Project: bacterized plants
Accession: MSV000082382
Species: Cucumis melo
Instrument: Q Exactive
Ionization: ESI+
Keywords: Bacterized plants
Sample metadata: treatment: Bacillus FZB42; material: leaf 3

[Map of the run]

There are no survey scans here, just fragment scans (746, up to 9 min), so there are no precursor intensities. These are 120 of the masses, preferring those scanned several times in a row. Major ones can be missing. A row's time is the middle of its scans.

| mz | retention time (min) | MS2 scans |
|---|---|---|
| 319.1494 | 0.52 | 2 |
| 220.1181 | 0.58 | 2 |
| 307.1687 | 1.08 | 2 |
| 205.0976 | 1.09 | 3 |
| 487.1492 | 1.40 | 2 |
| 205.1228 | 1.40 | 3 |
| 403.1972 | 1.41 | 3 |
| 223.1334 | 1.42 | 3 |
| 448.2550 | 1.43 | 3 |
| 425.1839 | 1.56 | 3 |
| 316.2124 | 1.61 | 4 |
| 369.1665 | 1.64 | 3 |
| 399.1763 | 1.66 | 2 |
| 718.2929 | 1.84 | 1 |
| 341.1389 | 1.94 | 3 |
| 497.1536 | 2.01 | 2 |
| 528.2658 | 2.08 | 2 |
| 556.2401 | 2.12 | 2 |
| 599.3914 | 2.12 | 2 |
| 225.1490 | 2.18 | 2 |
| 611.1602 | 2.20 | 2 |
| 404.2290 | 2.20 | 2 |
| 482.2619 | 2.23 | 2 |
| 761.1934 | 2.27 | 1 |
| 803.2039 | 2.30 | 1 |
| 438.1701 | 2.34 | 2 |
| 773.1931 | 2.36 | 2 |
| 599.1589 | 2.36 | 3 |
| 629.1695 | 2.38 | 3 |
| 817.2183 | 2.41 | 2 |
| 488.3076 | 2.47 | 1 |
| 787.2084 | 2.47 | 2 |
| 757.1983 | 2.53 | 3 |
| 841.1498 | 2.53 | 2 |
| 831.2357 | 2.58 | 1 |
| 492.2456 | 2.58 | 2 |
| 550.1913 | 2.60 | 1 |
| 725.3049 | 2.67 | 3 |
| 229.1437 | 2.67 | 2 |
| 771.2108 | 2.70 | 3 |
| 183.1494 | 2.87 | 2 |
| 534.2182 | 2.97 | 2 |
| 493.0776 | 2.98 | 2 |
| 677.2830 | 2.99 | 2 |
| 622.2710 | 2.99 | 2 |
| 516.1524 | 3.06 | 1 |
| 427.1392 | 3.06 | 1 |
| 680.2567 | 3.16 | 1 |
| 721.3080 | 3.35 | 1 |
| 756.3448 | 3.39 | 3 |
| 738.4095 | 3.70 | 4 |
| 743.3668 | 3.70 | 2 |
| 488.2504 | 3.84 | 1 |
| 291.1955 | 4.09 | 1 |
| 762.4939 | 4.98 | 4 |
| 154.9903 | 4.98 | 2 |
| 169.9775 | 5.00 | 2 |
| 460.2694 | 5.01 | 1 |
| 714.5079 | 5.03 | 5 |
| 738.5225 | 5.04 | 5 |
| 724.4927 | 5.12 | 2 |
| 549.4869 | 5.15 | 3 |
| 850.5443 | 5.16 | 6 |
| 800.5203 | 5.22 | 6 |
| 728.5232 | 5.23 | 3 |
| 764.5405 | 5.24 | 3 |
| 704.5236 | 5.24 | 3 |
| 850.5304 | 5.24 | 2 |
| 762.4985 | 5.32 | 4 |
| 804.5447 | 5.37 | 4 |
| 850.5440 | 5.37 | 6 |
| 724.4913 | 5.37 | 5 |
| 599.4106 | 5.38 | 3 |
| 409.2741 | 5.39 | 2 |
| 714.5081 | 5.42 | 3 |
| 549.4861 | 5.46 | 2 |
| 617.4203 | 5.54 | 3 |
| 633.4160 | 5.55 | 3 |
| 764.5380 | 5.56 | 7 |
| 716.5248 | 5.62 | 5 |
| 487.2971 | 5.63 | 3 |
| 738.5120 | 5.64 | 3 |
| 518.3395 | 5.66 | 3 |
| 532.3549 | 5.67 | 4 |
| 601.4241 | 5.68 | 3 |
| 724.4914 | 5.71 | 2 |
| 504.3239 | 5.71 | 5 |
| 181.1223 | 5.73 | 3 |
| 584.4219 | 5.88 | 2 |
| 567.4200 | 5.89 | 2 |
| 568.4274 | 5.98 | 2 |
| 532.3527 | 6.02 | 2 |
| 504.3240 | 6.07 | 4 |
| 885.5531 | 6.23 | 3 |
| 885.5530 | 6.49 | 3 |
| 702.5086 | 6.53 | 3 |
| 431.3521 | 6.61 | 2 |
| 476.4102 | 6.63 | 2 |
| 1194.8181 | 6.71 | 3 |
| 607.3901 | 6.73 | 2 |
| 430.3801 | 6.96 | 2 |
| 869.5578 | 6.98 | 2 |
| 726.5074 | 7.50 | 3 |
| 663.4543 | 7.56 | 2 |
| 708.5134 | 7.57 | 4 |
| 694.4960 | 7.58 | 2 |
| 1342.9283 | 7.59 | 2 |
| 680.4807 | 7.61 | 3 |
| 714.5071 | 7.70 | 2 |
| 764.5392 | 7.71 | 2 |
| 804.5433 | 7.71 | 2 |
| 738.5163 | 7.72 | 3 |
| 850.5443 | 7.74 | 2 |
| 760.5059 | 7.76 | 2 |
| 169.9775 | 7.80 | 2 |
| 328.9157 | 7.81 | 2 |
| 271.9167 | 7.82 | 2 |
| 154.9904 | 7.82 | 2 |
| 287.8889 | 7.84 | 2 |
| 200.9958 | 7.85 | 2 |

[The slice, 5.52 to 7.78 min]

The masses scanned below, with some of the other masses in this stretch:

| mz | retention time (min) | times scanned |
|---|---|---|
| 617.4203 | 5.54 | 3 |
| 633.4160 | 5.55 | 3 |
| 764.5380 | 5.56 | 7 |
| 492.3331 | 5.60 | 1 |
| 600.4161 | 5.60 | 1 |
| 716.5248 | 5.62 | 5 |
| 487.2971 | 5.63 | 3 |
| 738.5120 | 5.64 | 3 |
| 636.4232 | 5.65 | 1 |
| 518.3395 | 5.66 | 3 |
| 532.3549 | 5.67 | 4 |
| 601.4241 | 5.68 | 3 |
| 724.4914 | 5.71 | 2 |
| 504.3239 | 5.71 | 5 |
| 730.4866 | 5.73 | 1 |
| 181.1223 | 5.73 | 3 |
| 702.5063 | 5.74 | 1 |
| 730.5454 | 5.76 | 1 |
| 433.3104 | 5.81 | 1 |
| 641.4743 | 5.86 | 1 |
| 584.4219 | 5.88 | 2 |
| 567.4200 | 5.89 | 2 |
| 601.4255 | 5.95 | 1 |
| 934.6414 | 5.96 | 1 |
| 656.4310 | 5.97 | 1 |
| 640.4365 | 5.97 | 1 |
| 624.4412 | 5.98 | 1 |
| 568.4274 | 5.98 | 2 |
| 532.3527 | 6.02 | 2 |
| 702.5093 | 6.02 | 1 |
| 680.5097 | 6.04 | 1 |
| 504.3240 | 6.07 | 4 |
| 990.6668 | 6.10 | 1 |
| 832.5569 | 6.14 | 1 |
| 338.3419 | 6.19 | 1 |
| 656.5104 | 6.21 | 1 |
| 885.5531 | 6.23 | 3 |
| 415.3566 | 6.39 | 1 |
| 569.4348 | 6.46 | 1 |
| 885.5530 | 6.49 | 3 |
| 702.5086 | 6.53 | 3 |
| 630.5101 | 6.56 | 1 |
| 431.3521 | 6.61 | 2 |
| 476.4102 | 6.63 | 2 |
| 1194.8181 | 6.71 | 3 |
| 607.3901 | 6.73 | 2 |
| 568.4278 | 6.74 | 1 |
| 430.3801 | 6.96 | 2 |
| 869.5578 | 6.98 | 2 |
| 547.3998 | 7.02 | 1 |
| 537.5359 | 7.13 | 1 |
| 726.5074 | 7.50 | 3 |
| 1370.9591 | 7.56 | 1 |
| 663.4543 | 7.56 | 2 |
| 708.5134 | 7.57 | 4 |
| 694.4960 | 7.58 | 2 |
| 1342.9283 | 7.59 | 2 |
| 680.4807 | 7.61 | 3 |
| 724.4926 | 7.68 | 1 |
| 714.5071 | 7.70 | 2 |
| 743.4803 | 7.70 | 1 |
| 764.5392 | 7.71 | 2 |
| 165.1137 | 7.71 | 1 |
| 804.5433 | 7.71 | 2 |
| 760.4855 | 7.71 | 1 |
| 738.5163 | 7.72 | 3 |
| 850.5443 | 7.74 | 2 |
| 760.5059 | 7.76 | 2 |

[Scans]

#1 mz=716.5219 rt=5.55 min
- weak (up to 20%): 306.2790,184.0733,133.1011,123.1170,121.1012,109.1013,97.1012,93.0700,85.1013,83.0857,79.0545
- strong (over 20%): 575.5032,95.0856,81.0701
Lipid: PE 34:2 (C39H74NO8P, [M+H]+).
Peak assignments: 575.5032: C37H67O4+ | 306.2790: C20H36NO+ | 123.1170: C9H15+ | 121.1012: C9H13+ | 109.1013: C8H13+ | 97.1012: C7H13+ | 95.0856: C7H11+ | 93.0700: C7H9+ | 85.1013: C6H13+ | 83.0857: C6H11+ | 81.0701: C6H9+ | 79.0545: C6H7+

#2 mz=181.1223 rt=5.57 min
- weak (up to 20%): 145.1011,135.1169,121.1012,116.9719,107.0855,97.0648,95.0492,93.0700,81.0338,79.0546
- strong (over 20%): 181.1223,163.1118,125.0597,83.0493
The ion is C11H17O2+.
Peak assignments: 181.1223: precursor | 163.1118: C11H15O+ | 145.1011: C11H13+ | 125.0597: C7H9O2+ | 121.1012: C9H13+ | 97.0648: C6H9O+ | 95.0492: C6H7O+ | 83.0493: C5H7O+

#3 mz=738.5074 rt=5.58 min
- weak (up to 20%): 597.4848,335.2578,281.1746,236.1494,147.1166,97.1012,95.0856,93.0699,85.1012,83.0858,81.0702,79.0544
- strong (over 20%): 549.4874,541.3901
C41H73NO8P+; most likely C41H72NO8P as [M+H]+. No structure assigned. Likely class: Glycerophospholipids. A better scan would help confirm this.
Peak assignments: 549.4874: C35H65O4+ | 541.3901: C34H53O5+ | 335.2578: C21H35O3+ | 281.1746: C16H25O4+ | 236.1494: C10H22NO5+ | 147.1166: C11H15+ | 97.1012: C7H13+ | 95.0856: C7H11+ | 93.0699: C7H9+ | 85.1012: C6H13+ | 83.0858: C6H11+ | 81.0702: C6H9+ | 79.0544: C6H7+

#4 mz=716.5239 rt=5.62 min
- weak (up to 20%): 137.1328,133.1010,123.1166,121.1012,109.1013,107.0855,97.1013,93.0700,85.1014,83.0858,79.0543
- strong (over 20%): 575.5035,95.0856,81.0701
Lipid: PE 34:2 (C39H74NO8P, [M+H]+).
Peak assignments: 575.5035: C37H67O4+ | 137.1328: C10H17+ | 123.1166: C9H15+ | 121.1012: C9H13+ | 109.1013: C8H13+ | 107.0855: C8H11+ | 95.0856: C7H11+ | 93.0700: C7H9+ | 85.1014: C6H13+ | 83.0858: C6H11+ | 81.0701: C6H9+

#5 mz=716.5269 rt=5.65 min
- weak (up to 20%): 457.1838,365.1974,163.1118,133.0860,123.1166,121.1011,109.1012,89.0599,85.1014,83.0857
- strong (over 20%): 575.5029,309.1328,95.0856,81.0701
Level 3: PE 34:2 | C39H74NO8P | [M+H]+.
Peak assignments: 575.5029: C37H67O4+ | 163.1118: C11H15O+ | 123.1166: C9H15+ | 121.1011: C9H13+ | 109.1012: C8H13+ | 95.0856: C7H11+ | 85.1014: C6H13+ | 83.0857: C6H11+ | 81.0701: C6H9+

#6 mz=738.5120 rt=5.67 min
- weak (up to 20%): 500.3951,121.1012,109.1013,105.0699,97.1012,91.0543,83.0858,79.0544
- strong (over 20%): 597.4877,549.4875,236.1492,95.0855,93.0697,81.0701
[M+H]+ of PE 36:5, C41H72NO8P.
Peak assignments: 597.4877: C39H65O4+ | 549.4875: C35H65O4+ | 236.1492: C10H22NO5+ | 121.1012: C9H13+ | 109.1013: C8H13+ | 105.0699: C8H9+ | 97.1012: C7H13+ | 95.0855: C7H11+ | 93.0697: C7H9+ | 91.0543: C7H7+ | 83.0858: C6H11+ | 81.0701: C6H9+ | 79.0544: C6H7+

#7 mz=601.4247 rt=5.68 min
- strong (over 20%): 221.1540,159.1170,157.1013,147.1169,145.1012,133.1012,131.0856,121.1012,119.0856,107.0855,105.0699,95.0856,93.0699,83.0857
The ion is C40H57O4+. Likely class: Prenol lipids.
Peak assignments: 221.1540: C14H21O2+ | 159.1170: C12H15+ | 157.1013: C12H13+ | 147.1169: C11H15+ | 145.1012: C11H13+ | 133.1012: C10H13+ | 131.0856: C10H11+ | 121.1012: C9H13+ | 119.0856: C9H11+ | 107.0855: C8H11+ | 105.0699: C8H9+ | 95.0856: C7H11+ | 93.0699: C7H9+ | 83.0857: C6H11+

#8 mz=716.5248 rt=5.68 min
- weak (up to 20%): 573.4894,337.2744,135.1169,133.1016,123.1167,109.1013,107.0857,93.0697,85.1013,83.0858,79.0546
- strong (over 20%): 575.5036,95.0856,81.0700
Level 3: PE 34:2 | C39H74NO8P | [M+H]+.
Peak assignments: 575.5036: C37H67O4+ | 573.4894: C37H65O4+ | 337.2744: C21H37O3+ | 133.1016: C10H13+ | 123.1167: C9H15+ | 109.1013: C8H13+ | 95.0856: C7H11+ | 93.0697: C7H9+ | 85.1013: C6H13+ | 83.0858: C6H11+ | 81.0700: C6H9+

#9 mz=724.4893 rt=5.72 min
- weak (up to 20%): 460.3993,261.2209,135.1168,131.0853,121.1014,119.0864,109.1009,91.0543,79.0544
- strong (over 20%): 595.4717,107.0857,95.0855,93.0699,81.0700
The ion is C38H72NNaO8P+. This ion alone may not settle the call.
Peak assignments: 460.3993: C26H54NO5+ | 261.2209: C18H29O+ | 135.1168: C10H15+ | 131.0853: C10H11+ | 121.1014: C9H13+ | 119.0864: C9H11+ | 109.1009: C8H13+ | 107.0857: C8H11+ | 95.0855: C7H11+ | 93.0699: C7H9+ | 91.0543: C7H7+ | 81.0700: C6H9+ | 79.0544: C6H7+

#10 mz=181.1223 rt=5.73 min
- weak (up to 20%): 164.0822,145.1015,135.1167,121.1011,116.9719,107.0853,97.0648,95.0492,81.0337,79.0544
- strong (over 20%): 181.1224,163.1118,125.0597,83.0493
The ion is C11H17O2+.
Peak assignments: 181.1224: precursor | 163.1118: C11H15O+ | 145.1015: C11H13+ | 125.0597: C7H9O2+ | 121.1011: C9H13+ | 97.0648: C6H9O+ | 95.0492: C6H7O+ | 83.0493: C5H7O+

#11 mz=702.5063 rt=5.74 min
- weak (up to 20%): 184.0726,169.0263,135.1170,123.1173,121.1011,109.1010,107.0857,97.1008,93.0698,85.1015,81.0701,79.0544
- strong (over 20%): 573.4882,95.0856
The ion is C38H73NO8P+. Likely class: Glycerophospholipids.
Peak assignments: 573.4882: C37H65O4+ | 184.0726: C5H15NO4P+ | 169.0263: C4H10O5P+ | 135.1170: C10H15+ | 121.1011: C9H13+ | 109.1010: C8H13+ | 107.0857: C8H11+ | 97.1008: C7H13+ | 95.0856: C7H11+ | 93.0698: C7H9+ | 85.1015: C6H13+ | 81.0701: C6H9+ | 79.0544: C6H7+

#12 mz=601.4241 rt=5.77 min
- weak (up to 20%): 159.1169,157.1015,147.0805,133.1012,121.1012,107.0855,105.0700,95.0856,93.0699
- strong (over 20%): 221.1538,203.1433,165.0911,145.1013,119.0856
The ion is C40H57O4+. Likely class: Prenol lipids.
Peak assignments: 221.1538: C14H21O2+ | 203.1433: C14H19O+ | 165.0911: C10H13O2+ | 159.1169: C12H15+ | 157.1015: C12H13+ | 147.0805: C10H11O+ | 145.1013: C11H13+ | 133.1012: C10H13+ | 121.1012: C9H13+ | 119.0856: C9H11+ | 107.0855: C8H11+ | 105.0700: C8H9+ | 95.0856: C7H11+ | 93.0699: C7H9+

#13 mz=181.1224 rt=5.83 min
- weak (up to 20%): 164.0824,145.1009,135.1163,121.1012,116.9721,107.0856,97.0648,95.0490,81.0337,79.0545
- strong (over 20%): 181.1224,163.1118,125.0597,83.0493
The ion is C11H17O2+.
Peak assignments: 181.1224: precursor | 163.1118: C11H15O+ | 145.1009: C11H13+ | 125.0597: C7H9O2+ | 121.1012: C9H13+ | 97.0648: C6H9O+ | 95.0490: C6H7O+ | 83.0493: C5H7O+

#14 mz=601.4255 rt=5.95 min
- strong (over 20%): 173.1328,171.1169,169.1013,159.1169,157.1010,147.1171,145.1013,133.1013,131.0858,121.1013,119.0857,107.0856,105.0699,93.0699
The ion is C40H57O4+. Likely class: Prenol lipids.
Peak assignments: 173.1328: C13H17+ | 171.1169: C13H15+ | 169.1013: C13H13+ | 159.1169: C12H15+ | 157.1010: C12H13+ | 147.1171: C11H15+ | 145.1013: C11H13+ | 133.1013: C10H13+ | 131.0858: C10H11+ | 121.1013: C9H13+ | 119.0857: C9H11+ | 107.0856: C8H11+ | 105.0699: C8H9+ | 93.0699: C7H9+

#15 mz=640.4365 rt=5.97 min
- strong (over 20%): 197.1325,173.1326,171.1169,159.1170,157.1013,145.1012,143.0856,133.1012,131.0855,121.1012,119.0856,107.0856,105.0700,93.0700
Ion formula probably C42H58NO4+.
Peak assignments: 197.1325: C15H17+ | 173.1326: C13H17+ | 171.1169: C13H15+ | 159.1170: C12H15+ | 157.1013: C12H13+ | 145.1012: C11H13+ | 143.0856: C11H11+ | 133.1012: C10H13+ | 131.0855: C10H11+ | 121.1012: C9H13+ | 119.0856: C9H11+ | 107.0856: C8H11+ | 105.0700: C8H9+ | 93.0700: C7H9+

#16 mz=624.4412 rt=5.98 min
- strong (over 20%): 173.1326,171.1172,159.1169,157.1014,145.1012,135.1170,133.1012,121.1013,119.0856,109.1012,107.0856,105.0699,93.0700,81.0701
Ion formula probably C42H58NO3+.
Peak assignments: 173.1326: C13H17+ | 171.1172: C13H15+ | 159.1169: C12H15+ | 157.1014: C12H13+ | 145.1012: C11H13+ | 135.1170: C10H15+ | 133.1012: C10H13+ | 121.1013: C9H13+ | 119.0856: C9H11+ | 109.1012: C8H13+ | 107.0856: C8H11+ | 105.0699: C8H9+ | 93.0700: C7H9+ | 81.0701: C6H9+

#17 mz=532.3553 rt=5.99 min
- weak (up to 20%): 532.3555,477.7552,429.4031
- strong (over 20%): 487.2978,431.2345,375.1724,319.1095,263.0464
Ion C31H51NO4P+; neutral C31H50NO4P, RDBE 8; structure open.
Peak assignments: 532.3555: precursor | 487.2978: C29H44O4P+ | 431.2345: C25H36O4P+ | 375.1724: C21H28O4P+ | 319.1095: C17H20O4P+ | 263.0464: C13H12O4P+

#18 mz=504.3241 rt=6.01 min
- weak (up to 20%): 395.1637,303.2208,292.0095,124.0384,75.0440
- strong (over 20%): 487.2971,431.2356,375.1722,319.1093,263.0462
[M+NH4]+ of C29H43O4P; best candidate, uncertain: CC(C)(C)c1cc2c(c(C(C)(C)C)c1)OP(=O)(O)Oc1c(cc(C(C)(C)C)cc1C(C)(C)C)C2.
Peak assignments: 487.2971: C29H44O4P+ | 431.2356: C25H36O4P+ | 375.1722: C21H28O4P+ | 319.1093: C17H20O4P+ | 263.0462: C13H12O4P+
Structure candidates for C29H43O4P [M+NH4]+, most likely first: 0.63 CC(C)(C)c1cc2c(c(C(C)(C)C)c1)OP(=O)(O)Oc1c(cc(C(C)(C)C)cc1C(C)(C)C)C2 | 0.37 something else

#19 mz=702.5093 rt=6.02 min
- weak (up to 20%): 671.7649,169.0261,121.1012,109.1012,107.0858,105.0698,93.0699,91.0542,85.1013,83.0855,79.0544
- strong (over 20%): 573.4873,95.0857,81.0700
[M+NH4]+ of C38H69O8P; a weak lead is CCC=CCC=CCC=CCCCCCCCC(=O)OC(COC(=O)CCCCCCCCCCCCCCC)COP(=O)(O)OC or something close to it. Likely class: Glycerophospholipids.
Peak assignments: 573.4873: C37H65O4+ | 169.0261: C4H10O5P+ | 121.1012: C9H13+ | 109.1012: C8H13+ | 107.0858: C8H11+ | 105.0698: C8H9+ | 95.0857: C7H11+ | 93.0699: C7H9+ | 91.0542: C7H7+ | 85.1013: C6H13+ | 83.0855: C6H11+ | 81.0700: C6H9+ | 79.0544: C6H7+

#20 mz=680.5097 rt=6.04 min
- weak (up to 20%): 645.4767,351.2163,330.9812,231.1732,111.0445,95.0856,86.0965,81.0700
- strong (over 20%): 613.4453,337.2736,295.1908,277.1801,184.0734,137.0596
Fragments with one fitting formula: 111.0445 C6H7O2+, 95.0856 C7H11+, 86.0965 C5H12N+, 81.0700 C6H9+. No formula scored well. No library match.

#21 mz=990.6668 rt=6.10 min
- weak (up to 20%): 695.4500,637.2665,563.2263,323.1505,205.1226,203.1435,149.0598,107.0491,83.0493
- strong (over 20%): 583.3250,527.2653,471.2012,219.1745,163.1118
Fragments with one fitting formula: 163.1118 C11H15O+, 107.0491 C7H7O+, 83.0493 C5H7O+. No formula scored well. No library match.

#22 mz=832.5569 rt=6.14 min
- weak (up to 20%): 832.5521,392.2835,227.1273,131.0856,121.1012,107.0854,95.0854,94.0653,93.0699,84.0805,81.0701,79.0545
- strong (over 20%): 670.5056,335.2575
Mass differences fit C6H10O5 to 670.5056. Fragments with one fitting formula: 131.0856 C10H11+, 121.1012 C9H13+, 107.0854 C8H11+, 95.0854 C7H11+, 94.0653 C6H8N+, 93.0699 C7H9+, 84.0805 C5H10N+, 81.0701 C6H9+, 79.0545 C6H7+. No formula scored well. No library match.

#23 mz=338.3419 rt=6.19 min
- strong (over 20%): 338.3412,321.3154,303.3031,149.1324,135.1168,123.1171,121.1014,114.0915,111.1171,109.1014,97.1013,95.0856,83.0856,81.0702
C22H44NO+; most likely C22H43NO as [M+H]+. No structure assigned. Likely class: Fatty Acyls.
Peak assignments: 338.3412: precursor | 321.3154: C22H41O+ | 149.1324: C11H17+ | 135.1168: C10H15+ | 123.1171: C9H15+ | 121.1014: C9H13+ | 114.0915: C6H12NO+ | 111.1171: C8H15+ | 109.1014: C8H13+ | 97.1013: C7H13+ | 95.0856: C7H11+ | 83.0856: C6H11+ | 81.0702: C6H9+

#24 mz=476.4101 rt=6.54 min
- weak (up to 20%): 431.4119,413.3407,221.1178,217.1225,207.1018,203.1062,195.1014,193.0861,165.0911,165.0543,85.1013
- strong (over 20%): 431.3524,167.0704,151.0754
Best formula C30H53NO3 as [M+H]+; not identified further.
Peak assignments: 431.3524: C28H47O3+ | 413.3407: C28H45O2+ | 221.1178: C13H17O3+ | 217.1225: C14H17O2+ | 207.1018: C12H15O3+ | 203.1062: C13H15O2+ | 193.0861: C11H13O3+ | 167.0704: C9H11O3+ | 165.0911: C10H13O2+ | 165.0543: C9H9O3+ | 151.0754: C9H11O2+

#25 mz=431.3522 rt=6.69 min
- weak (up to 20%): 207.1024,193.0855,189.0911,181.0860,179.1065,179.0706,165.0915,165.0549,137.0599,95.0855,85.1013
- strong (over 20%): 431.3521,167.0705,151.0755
The ion is C28H47O3+.
Peak assignments: 431.3521: precursor | 207.1024: C12H15O3+ | 193.0855: C11H13O3+ | 189.0911: C12H13O2+ | 181.0860: C10H13O3+ | 179.1065: C11H15O2+ | 179.0706: C10H11O3+ | 167.0705: C9H11O3+ | 165.0915: C10H13O2+ | 165.0549: C9H9O3+ | 151.0755: C9H11O2+ | 137.0599: C8H9O2+ | 95.0855: C7H11+ | 85.1013: C6H13+

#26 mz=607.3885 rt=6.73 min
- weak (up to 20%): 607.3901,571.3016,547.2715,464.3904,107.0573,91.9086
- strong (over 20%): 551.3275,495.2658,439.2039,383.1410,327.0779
C38H56O4P+; most likely C38H55O4P as [M+H]+. No structure assigned. Likely class: Organic phosphoric acids and derivatives.
Peak assignments: 607.3901: precursor | 551.3275: C34H48O4P+ | 495.2658: C30H40O4P+ | 439.2039: C26H32O4P+ | 383.1410: C22H24O4P+ | 327.0779: C18H16O4P+
Structure candidates for C38H55O4P [M+H]+, most likely first: 0.15 CC(C)(C)c1ccc(OP(=O)(Oc2ccc(C(C)(C)C)cc2C(C)(C)C)Oc2ccc(C(C)(C)C)cc2C(C)(C)C)cc1 (in silico) | 0.14 (2-tert-butylphenyl) bis(2,4-ditert-butylphenyl) phosphate, CC(C)(C)c1ccc(OP(=O)(Oc2ccccc2C(C)(C)C)Oc2ccc(C(C)(C)C)cc2C(C)(C)C)c(C(C)(C)C)c1 | 0.71 something else

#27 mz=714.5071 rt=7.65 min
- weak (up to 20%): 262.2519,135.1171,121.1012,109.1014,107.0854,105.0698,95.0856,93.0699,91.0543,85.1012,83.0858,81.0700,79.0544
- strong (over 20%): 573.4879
[M+H]+ of PE 34:3, C39H72NO8P (rule-based lipid annotation).
Peak assignments: 573.4879: C37H65O4+ | 121.1012: C9H13+ | 109.1014: C8H13+ | 107.0854: C8H11+ | 95.0856: C7H11+ | 93.0699: C7H9+ | 85.1012: C6H13+ | 83.0858: C6H11+ | 81.0700: C6H9+ | 79.0544: C6H7+

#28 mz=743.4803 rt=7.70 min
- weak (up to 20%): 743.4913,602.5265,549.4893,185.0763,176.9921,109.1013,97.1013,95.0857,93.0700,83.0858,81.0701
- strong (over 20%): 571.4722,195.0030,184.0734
Fragments with one fitting formula: 97.1013 C7H13+, 95.0857 C7H11+, 83.0858 C6H11+. No formula scored well. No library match.

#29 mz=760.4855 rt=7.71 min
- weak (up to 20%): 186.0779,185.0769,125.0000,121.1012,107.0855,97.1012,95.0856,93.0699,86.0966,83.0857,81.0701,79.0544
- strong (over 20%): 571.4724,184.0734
Fragments with one fitting formula: 121.1012 C9H13+, 97.1012 C7H13+, 95.0856 C7H11+, 93.0699 C7H9+, 86.0966 C5H12N+, 83.0857 C6H11+, 81.0701 C6H9+, 79.0544 C6H7+. No formula scored well. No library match.

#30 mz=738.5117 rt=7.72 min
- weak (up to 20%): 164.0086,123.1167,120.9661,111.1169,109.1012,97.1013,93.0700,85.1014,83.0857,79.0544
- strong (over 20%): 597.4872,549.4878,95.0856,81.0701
PE 36:5, C41H72NO8P, [M+H]+; phosphatidylethanolamine by its class-specific fragments.
Peak assignments: 597.4872: C39H65O4+ | 549.4878: C35H65O4+ | 123.1167: C9H15+ | 111.1169: C8H15+ | 109.1012: C8H13+ | 97.1013: C7H13+ | 95.0856: C7H11+ | 93.0700: C7H9+ | 85.1014: C6H13+ | 83.0857: C6H11+ | 81.0701: C6H9+ | 79.0544: C6H7+

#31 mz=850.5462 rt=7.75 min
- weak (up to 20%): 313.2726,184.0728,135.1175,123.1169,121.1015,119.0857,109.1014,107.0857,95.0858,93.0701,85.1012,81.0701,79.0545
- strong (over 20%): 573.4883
Lipid: PI 34:3 (C43H77O13P, [M+NH4]+).
Peak assignments: 573.4883: C37H65O4+ | 121.1015: C9H13+ | 109.1014: C8H13+ | 107.0857: C8H11+ | 95.0858: C7H11+ | 93.0701: C7H9+ | 81.0701: C6H9+

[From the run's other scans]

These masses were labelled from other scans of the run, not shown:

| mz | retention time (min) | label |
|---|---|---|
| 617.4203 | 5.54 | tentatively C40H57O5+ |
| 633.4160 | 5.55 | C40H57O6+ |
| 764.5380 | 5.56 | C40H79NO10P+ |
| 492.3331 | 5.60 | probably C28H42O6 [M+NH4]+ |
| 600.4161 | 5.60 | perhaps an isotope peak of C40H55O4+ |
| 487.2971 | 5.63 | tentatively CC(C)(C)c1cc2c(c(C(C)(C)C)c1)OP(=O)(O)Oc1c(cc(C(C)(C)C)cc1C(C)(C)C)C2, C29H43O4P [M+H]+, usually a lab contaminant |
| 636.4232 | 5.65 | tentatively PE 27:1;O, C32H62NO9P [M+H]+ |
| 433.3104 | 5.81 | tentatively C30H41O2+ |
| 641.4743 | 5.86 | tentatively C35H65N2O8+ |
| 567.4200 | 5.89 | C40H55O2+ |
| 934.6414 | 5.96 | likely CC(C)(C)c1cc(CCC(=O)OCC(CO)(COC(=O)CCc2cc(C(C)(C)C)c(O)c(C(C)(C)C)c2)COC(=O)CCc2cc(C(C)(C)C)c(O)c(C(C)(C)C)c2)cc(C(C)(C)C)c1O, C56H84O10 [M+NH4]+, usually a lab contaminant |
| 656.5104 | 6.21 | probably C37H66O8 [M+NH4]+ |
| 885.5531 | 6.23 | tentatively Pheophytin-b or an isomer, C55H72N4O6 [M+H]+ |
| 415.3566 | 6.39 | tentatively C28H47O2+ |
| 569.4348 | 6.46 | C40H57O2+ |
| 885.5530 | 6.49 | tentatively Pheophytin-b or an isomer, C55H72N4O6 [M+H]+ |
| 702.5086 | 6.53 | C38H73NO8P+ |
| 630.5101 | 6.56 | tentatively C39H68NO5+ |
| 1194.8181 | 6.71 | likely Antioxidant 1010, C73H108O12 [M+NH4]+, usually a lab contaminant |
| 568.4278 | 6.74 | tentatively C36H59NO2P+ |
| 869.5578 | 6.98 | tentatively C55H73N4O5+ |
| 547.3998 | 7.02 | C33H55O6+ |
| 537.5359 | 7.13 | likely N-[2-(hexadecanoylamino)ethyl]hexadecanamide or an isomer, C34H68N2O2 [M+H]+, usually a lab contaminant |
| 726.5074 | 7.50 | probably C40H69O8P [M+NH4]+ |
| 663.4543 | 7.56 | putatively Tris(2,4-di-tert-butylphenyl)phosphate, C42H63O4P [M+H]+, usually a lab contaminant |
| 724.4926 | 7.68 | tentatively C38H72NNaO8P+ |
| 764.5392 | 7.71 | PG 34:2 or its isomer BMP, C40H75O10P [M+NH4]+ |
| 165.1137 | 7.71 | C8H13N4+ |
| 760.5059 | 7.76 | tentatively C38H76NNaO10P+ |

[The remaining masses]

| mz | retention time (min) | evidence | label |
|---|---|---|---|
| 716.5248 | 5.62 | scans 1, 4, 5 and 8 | PE 34:2, C39H74NO8P [M+H]+ |
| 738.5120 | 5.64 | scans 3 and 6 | PE 36:5, C41H72NO8P [M+H]+ |
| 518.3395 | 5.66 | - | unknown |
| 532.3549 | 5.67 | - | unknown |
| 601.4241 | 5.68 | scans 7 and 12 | C40H57O4+ |
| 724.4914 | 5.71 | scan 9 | probably C38H72NNaO8P+ |
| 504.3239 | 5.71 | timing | probably [M+NH4]+ of the molecule that gives 487.2971 (C29H43O4P), usually a lab contaminant |
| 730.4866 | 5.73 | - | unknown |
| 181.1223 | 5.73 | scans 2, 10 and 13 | C11H17O2+ |
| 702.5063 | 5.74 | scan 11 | C38H73NO8P+ |
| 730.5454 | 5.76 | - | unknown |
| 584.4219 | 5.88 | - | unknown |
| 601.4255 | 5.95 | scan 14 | C40H57O4+ |
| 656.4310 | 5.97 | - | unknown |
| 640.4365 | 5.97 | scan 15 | tentatively C42H58NO4+ |
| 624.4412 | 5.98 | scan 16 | tentatively C42H58NO3+ |
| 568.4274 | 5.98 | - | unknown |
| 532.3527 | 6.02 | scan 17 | C31H51NO4P+ |
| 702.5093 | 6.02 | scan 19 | tentatively CCC=CCC=CCC=CCCCCCCCC(=O)OC(COC(=O)CCCCCCCCCCCCCCC)COP(=O)(O)OC or an isomer, C38H69O8P [M+NH4]+ |
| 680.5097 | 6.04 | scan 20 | unknown |
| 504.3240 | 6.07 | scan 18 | tentatively CC(C)(C)c1cc2c(c(C(C)(C)C)c1)OP(=O)(O)Oc1c(cc(C(C)(C)C)cc1C(C)(C)C)C2, C29H43O4P [M+NH4]+, usually a lab contaminant |
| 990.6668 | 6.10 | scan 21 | unknown |
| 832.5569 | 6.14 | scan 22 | unknown |
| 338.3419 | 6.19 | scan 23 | probably C22H43NO [M+H]+ |
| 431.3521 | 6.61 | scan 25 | C28H47O3+ |
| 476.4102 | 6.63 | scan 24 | probably C30H53NO3 [M+H]+ |
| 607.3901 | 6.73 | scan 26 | probably C38H55O4P [M+H]+ |
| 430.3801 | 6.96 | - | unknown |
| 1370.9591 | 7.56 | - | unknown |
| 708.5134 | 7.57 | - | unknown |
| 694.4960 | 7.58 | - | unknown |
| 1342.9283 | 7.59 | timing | probably [2M+NH4]+ of the molecule that gives 663.4543 (putatively Tris(2,4-di-tert-butylphenyl)phosphate), usually a lab contaminant |
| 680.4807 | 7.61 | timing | probably [M+NH4]+ of the molecule that gives 663.4543 (putatively Tris(2,4-di-tert-butylphenyl)phosphate), usually a lab contaminant |
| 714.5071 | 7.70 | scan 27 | PE 34:3, C39H72NO8P [M+H]+ |
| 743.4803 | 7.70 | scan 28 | unknown |
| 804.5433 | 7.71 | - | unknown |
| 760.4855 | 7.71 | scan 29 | unknown |
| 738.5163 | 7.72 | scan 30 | PE 36:5, C41H72NO8P [M+H]+ |
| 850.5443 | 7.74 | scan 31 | PI 34:3, C43H77O13P [M+NH4]+ |

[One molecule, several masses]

- At 5.63 min, 2 masses probably come from one molecule, tentatively CC(C)(C)c1cc2c(c(C(C)(C)C)c1)OP(=O)(O)Oc1c(cc(C(C)(C)C)cc1C(C)(C)C)C2 (C29H43O4P), usually a lab contaminant: 487.2971 [M+H]+ and 504.3239 [M+NH4]+.
- At 7.56 min, 3 masses probably come from one molecule, putatively Tris(2,4-di-tert-butylphenyl)phosphate (C42H63O4P), usually a lab contaminant: 663.4543 [M+H]+, 680.4807 [M+NH4]+ and 1342.9283 [2M+NH4]+.